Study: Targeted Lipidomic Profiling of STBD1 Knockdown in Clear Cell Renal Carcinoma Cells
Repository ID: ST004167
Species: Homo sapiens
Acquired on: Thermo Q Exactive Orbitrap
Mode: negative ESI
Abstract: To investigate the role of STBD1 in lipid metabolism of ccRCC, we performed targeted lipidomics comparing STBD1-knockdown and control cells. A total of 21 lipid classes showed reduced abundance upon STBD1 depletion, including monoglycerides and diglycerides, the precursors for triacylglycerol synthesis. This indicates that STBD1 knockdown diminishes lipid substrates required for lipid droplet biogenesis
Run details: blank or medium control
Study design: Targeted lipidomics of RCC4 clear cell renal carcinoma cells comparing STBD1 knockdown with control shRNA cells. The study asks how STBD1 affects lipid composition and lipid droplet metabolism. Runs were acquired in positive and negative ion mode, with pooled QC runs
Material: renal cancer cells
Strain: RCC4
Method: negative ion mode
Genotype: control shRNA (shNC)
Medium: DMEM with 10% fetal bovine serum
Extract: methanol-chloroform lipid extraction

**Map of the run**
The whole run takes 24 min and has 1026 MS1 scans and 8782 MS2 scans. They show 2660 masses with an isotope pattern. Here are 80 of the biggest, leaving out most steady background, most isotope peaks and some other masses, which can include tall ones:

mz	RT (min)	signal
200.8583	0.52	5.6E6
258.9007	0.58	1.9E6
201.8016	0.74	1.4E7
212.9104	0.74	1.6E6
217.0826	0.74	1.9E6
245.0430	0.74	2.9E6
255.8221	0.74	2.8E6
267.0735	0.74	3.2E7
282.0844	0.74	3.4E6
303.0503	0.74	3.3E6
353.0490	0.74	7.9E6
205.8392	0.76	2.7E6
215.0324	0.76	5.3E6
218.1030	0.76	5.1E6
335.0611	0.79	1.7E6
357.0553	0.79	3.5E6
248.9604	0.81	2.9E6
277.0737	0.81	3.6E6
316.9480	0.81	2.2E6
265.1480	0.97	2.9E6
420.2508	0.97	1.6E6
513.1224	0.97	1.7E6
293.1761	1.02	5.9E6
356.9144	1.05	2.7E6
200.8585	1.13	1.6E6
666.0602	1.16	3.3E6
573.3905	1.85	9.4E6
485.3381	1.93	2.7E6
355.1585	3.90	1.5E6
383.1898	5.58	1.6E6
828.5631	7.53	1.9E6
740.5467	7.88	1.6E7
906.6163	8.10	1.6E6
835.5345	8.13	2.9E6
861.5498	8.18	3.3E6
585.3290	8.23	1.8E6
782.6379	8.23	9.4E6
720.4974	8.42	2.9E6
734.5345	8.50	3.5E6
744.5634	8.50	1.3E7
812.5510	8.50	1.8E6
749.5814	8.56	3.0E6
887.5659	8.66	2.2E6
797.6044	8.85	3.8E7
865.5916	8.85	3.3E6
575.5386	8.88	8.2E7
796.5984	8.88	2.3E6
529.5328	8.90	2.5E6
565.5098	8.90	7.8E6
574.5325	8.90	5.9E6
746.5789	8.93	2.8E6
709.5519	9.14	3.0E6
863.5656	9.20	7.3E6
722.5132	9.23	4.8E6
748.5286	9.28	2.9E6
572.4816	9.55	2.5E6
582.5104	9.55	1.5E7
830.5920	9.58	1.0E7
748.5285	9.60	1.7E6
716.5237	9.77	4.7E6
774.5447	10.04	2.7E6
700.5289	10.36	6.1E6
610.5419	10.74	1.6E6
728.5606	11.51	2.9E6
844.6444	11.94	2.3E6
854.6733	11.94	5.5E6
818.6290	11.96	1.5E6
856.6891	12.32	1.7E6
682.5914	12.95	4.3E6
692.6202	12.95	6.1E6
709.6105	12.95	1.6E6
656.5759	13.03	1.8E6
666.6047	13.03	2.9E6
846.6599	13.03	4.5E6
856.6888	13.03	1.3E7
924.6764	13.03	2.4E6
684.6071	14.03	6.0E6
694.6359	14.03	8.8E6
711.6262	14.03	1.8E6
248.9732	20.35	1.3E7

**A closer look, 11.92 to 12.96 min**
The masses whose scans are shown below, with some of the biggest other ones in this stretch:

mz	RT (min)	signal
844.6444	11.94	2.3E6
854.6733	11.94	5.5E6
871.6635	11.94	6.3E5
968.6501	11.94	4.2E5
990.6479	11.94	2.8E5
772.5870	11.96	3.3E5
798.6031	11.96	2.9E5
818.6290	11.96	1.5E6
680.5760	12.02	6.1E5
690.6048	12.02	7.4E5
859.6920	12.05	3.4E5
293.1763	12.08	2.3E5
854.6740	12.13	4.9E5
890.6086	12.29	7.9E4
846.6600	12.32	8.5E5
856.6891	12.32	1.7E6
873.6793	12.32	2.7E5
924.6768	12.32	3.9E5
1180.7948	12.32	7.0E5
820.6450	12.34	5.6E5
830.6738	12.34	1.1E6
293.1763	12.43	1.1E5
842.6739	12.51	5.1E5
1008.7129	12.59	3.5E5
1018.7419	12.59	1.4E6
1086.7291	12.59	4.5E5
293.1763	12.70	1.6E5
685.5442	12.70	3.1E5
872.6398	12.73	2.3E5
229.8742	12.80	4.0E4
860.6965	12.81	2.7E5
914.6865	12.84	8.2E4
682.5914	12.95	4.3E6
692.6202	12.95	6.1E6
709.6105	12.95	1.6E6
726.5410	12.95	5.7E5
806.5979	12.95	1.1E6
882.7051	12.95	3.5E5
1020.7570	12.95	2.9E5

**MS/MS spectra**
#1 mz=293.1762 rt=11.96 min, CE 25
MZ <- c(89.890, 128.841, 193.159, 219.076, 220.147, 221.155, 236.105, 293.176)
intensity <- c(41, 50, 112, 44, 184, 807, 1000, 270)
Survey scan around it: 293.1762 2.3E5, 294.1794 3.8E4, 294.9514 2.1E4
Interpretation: The ion is C17H25O4-. Estimated probability 1.00.
Fragment ions: m/z 220.147 C14H20O2-•; m/z 221.155 C14H21O2-; m/z 236.105 C13H16O4-•; m/z 293.176 precursor

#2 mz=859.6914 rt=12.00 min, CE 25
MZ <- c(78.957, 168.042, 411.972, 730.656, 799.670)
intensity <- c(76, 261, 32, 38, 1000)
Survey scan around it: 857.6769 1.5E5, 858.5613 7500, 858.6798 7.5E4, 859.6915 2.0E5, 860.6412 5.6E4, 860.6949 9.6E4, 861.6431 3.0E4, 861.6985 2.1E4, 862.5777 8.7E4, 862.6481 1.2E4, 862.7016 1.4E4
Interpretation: Fragments are those of a sphingomyelin. Mass fits SM 42:1;O2, C47H95N2O6P, as [M+HCOO]-.
Fragment ions: m/z 168.042 C4H11NO4P-; m/z 799.670 C46H92N2O6P-

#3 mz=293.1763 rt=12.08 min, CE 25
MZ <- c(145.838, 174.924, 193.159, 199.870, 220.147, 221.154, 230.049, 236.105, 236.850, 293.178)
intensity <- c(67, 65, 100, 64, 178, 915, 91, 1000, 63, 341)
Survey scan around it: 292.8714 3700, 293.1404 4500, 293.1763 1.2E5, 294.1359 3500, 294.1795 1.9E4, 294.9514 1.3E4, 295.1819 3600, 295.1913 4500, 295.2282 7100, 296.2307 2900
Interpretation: C17H25O4-; most likely C17H26O4 as [M-H]-. No structure assigned. Estimated probability 0.97.
Fragment ions: m/z 193.159 C13H21O-; m/z 220.147 C14H20O2-•; m/z 221.154 C14H21O2-; m/z 236.105 C13H16O4-•; m/z 293.178 precursor
Candidates for C17H26O4 [M-H]-, with the chance of each: CC(C)(C)C1=CC(O)(CCC(=O)O)C=C(C(C)(C)C)C1=O (36%); CCOC(=O)C1=CC(O)(C(C)(C)C)C(=O)C(C(C)(C)C)=C1 (4%); (3,5-ditert-butyl-4-hydroxyphenyl) 3-hydroxypropanoate, CC(C)(C)c1cc(OC(=O)CCO)cc(C(C)(C)C)c1O (4%); none of these (56%)

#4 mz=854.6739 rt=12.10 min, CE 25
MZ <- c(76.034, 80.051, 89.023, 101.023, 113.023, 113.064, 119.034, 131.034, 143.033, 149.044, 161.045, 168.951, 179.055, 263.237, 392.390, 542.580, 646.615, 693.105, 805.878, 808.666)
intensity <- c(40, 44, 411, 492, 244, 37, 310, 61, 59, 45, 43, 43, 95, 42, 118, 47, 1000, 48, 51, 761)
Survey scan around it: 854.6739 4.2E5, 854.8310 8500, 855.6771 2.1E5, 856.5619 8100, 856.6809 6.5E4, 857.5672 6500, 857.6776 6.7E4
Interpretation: The ion is C49H92NO10-. Estimated probability 1.00.
Fragment ions: m/z 80.051 C5H6N-; m/z 161.045 C6H9O5-; m/z 179.055 C6H11O6-; m/z 392.390 C26H50NO-; m/z 646.615 C42H80NO3-; m/z 808.666 C48H90NO8-

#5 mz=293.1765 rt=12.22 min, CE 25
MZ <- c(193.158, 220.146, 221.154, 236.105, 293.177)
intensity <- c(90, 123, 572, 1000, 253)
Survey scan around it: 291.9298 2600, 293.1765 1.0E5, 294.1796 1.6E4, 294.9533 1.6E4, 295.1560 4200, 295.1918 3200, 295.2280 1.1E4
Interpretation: C17H25O4-; most likely C17H26O4 as [M-H]-. No structure assigned. Estimated probability 0.99.
Fragment ions: m/z 221.154 C14H21O2-; m/z 236.105 C13H16O4-•; m/z 293.177 precursor
Candidates for C17H26O4 [M-H]-, with the chance of each: CC(C)(C)C1=CC(O)(CCC(=O)O)C=C(C(C)(C)C)C1=O (37%); CCOC(=O)C1=CC(O)(C(C)(C)C)C(=O)C(C(C)(C)C)=C1 (4%); (3,5-ditert-butyl-4-hydroxyphenyl) 3-hydroxypropanoate, CC(C)(C)c1cc(OC(=O)CCO)cc(C(C)(C)C)c1O (4%); none of these (55%)

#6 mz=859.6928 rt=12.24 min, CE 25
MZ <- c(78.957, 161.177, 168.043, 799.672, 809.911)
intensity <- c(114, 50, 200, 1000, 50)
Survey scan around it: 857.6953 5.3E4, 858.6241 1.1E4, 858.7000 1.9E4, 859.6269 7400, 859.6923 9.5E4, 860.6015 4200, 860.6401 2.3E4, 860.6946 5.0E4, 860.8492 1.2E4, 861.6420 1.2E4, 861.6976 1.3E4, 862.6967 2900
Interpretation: Fragments are those of a sphingomyelin. Mass fits SM 42:1;O2, C47H95N2O6P, as [M+HCOO]-.
Fragment ions: m/z 168.043 C4H11NO4P-

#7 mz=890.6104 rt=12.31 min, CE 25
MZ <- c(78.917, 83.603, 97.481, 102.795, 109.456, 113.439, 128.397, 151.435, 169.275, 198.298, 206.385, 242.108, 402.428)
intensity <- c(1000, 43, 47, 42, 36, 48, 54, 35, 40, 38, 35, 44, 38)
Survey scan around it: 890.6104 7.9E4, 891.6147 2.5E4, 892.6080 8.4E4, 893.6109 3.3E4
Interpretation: Tentative composition C47H89NO12P-. This ion alone may not settle the call. Some main peaks are unassigned, so the spectrum may be mixed.

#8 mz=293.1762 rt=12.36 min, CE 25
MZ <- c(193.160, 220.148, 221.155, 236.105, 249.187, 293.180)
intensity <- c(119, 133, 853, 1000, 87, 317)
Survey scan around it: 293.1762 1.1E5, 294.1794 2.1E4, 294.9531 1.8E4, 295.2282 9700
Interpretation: C17H25O4-; most likely C17H26O4 as [M-H]-. No structure assigned. Estimated probability 0.98.
Fragment ions: m/z 193.160 C13H21O-; m/z 220.148 C14H20O2-•; m/z 221.155 C14H21O2-; m/z 236.105 C13H16O4-•
Candidates for C17H26O4 [M-H]-, with the chance of each: CC(C)(C)C1=CC(O)(CCC(=O)O)C=C(C(C)(C)C)C1=O (37%); CCOC(=O)C1=CC(O)(C(C)(C)C)C(=O)C(C(C)(C)C)=C1 (4%); (3,5-ditert-butyl-4-hydroxyphenyl) 3-hydroxypropanoate, CC(C)(C)c1cc(OC(=O)CCO)cc(C(C)(C)C)c1O (4%); none of these (55%)

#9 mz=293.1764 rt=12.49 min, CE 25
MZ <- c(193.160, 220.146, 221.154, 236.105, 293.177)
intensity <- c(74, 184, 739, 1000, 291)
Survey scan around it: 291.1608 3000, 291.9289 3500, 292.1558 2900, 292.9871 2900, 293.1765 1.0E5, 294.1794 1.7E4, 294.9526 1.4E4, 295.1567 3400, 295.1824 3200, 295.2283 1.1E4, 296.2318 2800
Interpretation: C17H25O4-; most likely C17H26O4 as [M-H]-. No structure assigned. Estimated probability 0.99.
Fragment ions: m/z 193.160 C13H21O-; m/z 220.146 C14H20O2-•; m/z 221.154 C14H21O2-; m/z 236.105 C13H16O4-•; m/z 293.177 precursor
Candidates for C17H26O4 [M-H]-, with the chance of each: CC(C)(C)C1=CC(O)(CCC(=O)O)C=C(C(C)(C)C)C1=O (37%); CCOC(=O)C1=CC(O)(C(C)(C)C)C(=O)C(C(C)(C)C)=C1 (4%); (3,5-ditert-butyl-4-hydroxyphenyl) 3-hydroxypropanoate, CC(C)(C)c1cc(OC(=O)CCO)cc(C(C)(C)C)c1O (4%); none of these (55%)

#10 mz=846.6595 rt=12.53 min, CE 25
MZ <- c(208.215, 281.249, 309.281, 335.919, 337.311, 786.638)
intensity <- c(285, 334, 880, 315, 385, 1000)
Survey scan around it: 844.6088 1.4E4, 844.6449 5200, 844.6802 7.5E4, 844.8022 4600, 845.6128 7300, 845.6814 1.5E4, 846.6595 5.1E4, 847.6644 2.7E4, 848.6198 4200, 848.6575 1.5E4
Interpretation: C47H93NO9P-; most likely C46H92NO7P as [M+HCOO]-. No structure assigned. Estimated probability 0.97. Likely class: Glycerophospholipids.
Fragment ions: m/z 281.249 C18H33O2-; m/z 337.311 C22H41O2-; m/z 786.638 C45H89NO7P-

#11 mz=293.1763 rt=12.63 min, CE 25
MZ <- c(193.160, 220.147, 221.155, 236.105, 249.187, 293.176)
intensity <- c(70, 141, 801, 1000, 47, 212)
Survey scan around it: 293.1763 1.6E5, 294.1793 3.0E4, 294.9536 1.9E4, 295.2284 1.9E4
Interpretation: The ion is C17H25O4-. Estimated probability 1.00.
Fragment ions: m/z 193.160 C13H21O-; m/z 220.147 C14H20O2-•; m/z 221.155 C14H21O2-; m/z 236.105 C13H16O4-•; m/z 249.187 C16H25O2-; m/z 293.176 precursor

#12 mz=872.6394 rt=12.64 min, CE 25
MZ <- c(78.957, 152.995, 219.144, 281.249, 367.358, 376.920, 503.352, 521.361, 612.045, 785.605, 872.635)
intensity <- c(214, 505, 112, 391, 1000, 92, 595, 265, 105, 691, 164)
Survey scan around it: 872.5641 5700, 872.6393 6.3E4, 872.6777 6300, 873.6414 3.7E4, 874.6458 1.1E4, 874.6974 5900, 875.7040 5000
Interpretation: Level 3: PS 18:1_24:0 | C48H92NO10P | [M-H]-.
Fragment ions: m/z 281.249 C18H33O2-; m/z 367.358 C24H47O2-; m/z 503.352 C27H52O6P-; m/z 521.361 C27H54O7P-; m/z 785.605 C45H86O8P-; m/z 872.635 precursor

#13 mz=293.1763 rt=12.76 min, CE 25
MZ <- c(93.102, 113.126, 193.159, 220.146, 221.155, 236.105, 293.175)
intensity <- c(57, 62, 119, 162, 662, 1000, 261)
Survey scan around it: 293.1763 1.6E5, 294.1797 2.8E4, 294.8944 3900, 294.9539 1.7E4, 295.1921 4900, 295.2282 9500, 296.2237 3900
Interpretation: C17H25O4-; most likely C17H26O4 as [M-H]-. No structure assigned. Estimated probability 0.98.
Fragment ions: m/z 193.159 C13H21O-; m/z 220.146 C14H20O2-•; m/z 221.155 C14H21O2-; m/z 236.105 C13H16O4-•; m/z 293.175 precursor
Candidates for C17H26O4 [M-H]-, with the chance of each: CC(C)(C)C1=CC(O)(CCC(=O)O)C=C(C(C)(C)C)C1=O (36%); CCOC(=O)C1=CC(O)(C(C)(C)C)C(=O)C(C(C)(C)C)=C1 (4%); (3,5-ditert-butyl-4-hydroxyphenyl) 3-hydroxypropanoate, CC(C)(C)c1cc(OC(=O)CCO)cc(C(C)(C)C)c1O (4%); none of these (56%)

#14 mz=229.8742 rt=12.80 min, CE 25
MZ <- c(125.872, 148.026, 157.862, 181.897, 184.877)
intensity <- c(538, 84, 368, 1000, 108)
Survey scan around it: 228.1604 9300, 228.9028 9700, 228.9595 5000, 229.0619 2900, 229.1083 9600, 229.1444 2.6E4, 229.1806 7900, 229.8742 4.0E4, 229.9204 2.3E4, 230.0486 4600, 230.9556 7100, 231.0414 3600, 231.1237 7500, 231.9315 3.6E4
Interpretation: Likely inorganic or metal-containing ion. Estimated probability 0.80.

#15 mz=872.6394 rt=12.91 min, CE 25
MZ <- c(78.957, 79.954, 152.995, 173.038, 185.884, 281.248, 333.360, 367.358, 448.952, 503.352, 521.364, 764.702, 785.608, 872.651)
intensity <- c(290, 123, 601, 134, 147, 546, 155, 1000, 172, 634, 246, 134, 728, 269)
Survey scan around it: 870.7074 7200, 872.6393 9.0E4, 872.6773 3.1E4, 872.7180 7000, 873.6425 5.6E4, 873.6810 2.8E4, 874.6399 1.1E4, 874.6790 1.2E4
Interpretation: The fragments point to phosphatidylserine: PS 18:1_24:0, C48H92NO10P, [M-H]-.
Fragment ions: m/z 152.995 C3H6O5P-; m/z 173.038 C7H10O3P-; m/z 281.248 C18H33O2-; m/z 367.358 C24H47O2-; m/z 503.352 C27H52O6P-; m/z 521.364 C30H52NO4P-•

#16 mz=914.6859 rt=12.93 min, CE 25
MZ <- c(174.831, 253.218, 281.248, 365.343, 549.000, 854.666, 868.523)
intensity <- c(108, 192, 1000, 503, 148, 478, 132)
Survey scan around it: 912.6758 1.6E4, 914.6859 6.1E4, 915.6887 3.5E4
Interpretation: Level 3: PC 18:1_24:1 | C50H96NO8P | [M+HCOO]-. Double-bond positions are not determined.
Fragment ions: m/z 253.218 C16H29O2-; m/z 281.248 C18H33O2-; m/z 365.343 C24H45O2-; m/z 854.666 C49H93NO8P-

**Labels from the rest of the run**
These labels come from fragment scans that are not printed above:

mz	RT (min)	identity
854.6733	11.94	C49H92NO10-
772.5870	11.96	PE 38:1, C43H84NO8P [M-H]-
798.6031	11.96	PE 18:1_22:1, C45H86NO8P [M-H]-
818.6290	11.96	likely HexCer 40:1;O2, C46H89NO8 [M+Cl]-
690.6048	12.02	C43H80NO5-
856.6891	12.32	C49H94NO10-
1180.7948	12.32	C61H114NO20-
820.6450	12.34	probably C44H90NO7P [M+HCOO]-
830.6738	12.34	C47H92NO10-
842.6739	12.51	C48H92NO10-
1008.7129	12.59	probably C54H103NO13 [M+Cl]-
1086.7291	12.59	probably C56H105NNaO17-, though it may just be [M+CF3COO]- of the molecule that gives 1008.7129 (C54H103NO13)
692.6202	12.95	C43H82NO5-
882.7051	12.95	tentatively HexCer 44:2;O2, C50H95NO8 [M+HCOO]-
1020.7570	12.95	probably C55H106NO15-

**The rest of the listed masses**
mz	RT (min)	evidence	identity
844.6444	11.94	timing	probably [M+Cl]- of the molecule that gives 854.6733 (C48H91NO8)
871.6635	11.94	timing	probably [M+NO3]- of the molecule that gives 854.6733 (C48H91NO8)
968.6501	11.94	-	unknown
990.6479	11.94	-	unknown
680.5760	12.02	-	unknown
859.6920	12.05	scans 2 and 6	SM 42:1;O2, C47H95N2O6P [M+HCOO]-
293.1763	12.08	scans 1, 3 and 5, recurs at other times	probably C17H26O4 [M-H]- (perhaps background, or a peak's tail)
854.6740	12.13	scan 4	C49H92NO10-
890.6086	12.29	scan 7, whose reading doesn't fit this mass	unknown
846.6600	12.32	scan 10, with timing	probably C46H92NO7P [M+HCOO]-, though it may just be [M+Cl]- of the molecule that gives 856.6891 (C48H93NO8)
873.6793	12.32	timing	probably [M+NO3]- of the molecule that gives 856.6891 (C48H93NO8)
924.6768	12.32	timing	probably [M+HCOO+HCOONa]- of the molecule that gives 856.6891 (C48H93NO8)
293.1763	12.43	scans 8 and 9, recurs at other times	probably C17H26O4 [M-H]- (perhaps background, or a peak's tail)
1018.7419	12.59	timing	probably [M+HCOO]- of the molecule that gives 1008.7129 (C54H103NO13)
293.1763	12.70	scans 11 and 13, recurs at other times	probably C17H26O4 [M-H]- (perhaps background, or a peak's tail)
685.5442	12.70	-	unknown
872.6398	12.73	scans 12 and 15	PS 18:1_24:0, C48H92NO10P [M-H]-
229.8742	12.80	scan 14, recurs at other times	probably an inorganic or metal-containing ion (perhaps background, or a peak's tail)
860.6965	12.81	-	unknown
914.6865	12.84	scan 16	PC 18:1_24:1, C50H96NO8P [M+HCOO]-
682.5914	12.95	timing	probably [M+Cl]- of the molecule that gives 692.6202 (C42H81NO3)
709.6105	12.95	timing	probably [M+NO3]- of the molecule that gives 692.6202 (C42H81NO3)
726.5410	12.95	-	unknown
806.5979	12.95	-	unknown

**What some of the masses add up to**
- At 11.94 min, 3 masses probably come from one molecule, C48H91NO8: 854.6733 [M+HCOO]-, 844.6444 [M+Cl]- and 871.6635 [M+NO3]-.
- At 12.32 min, 3 masses probably come from one molecule, C48H93NO8: 856.6891 [M+HCOO]-, 873.6793 [M+NO3]- and 924.6768 [M+HCOO+HCOONa]-.
- At 12.59 min, 2 masses probably come from one molecule, C54H103NO13: 1008.7129 [M+Cl]- and 1018.7419 [M+HCOO]-.
- At 12.95 min, 3 masses probably come from one molecule, C42H81NO3: 692.6202 [M+HCOO]-, 682.5914 [M+Cl]- and 709.6105 [M+NO3]-.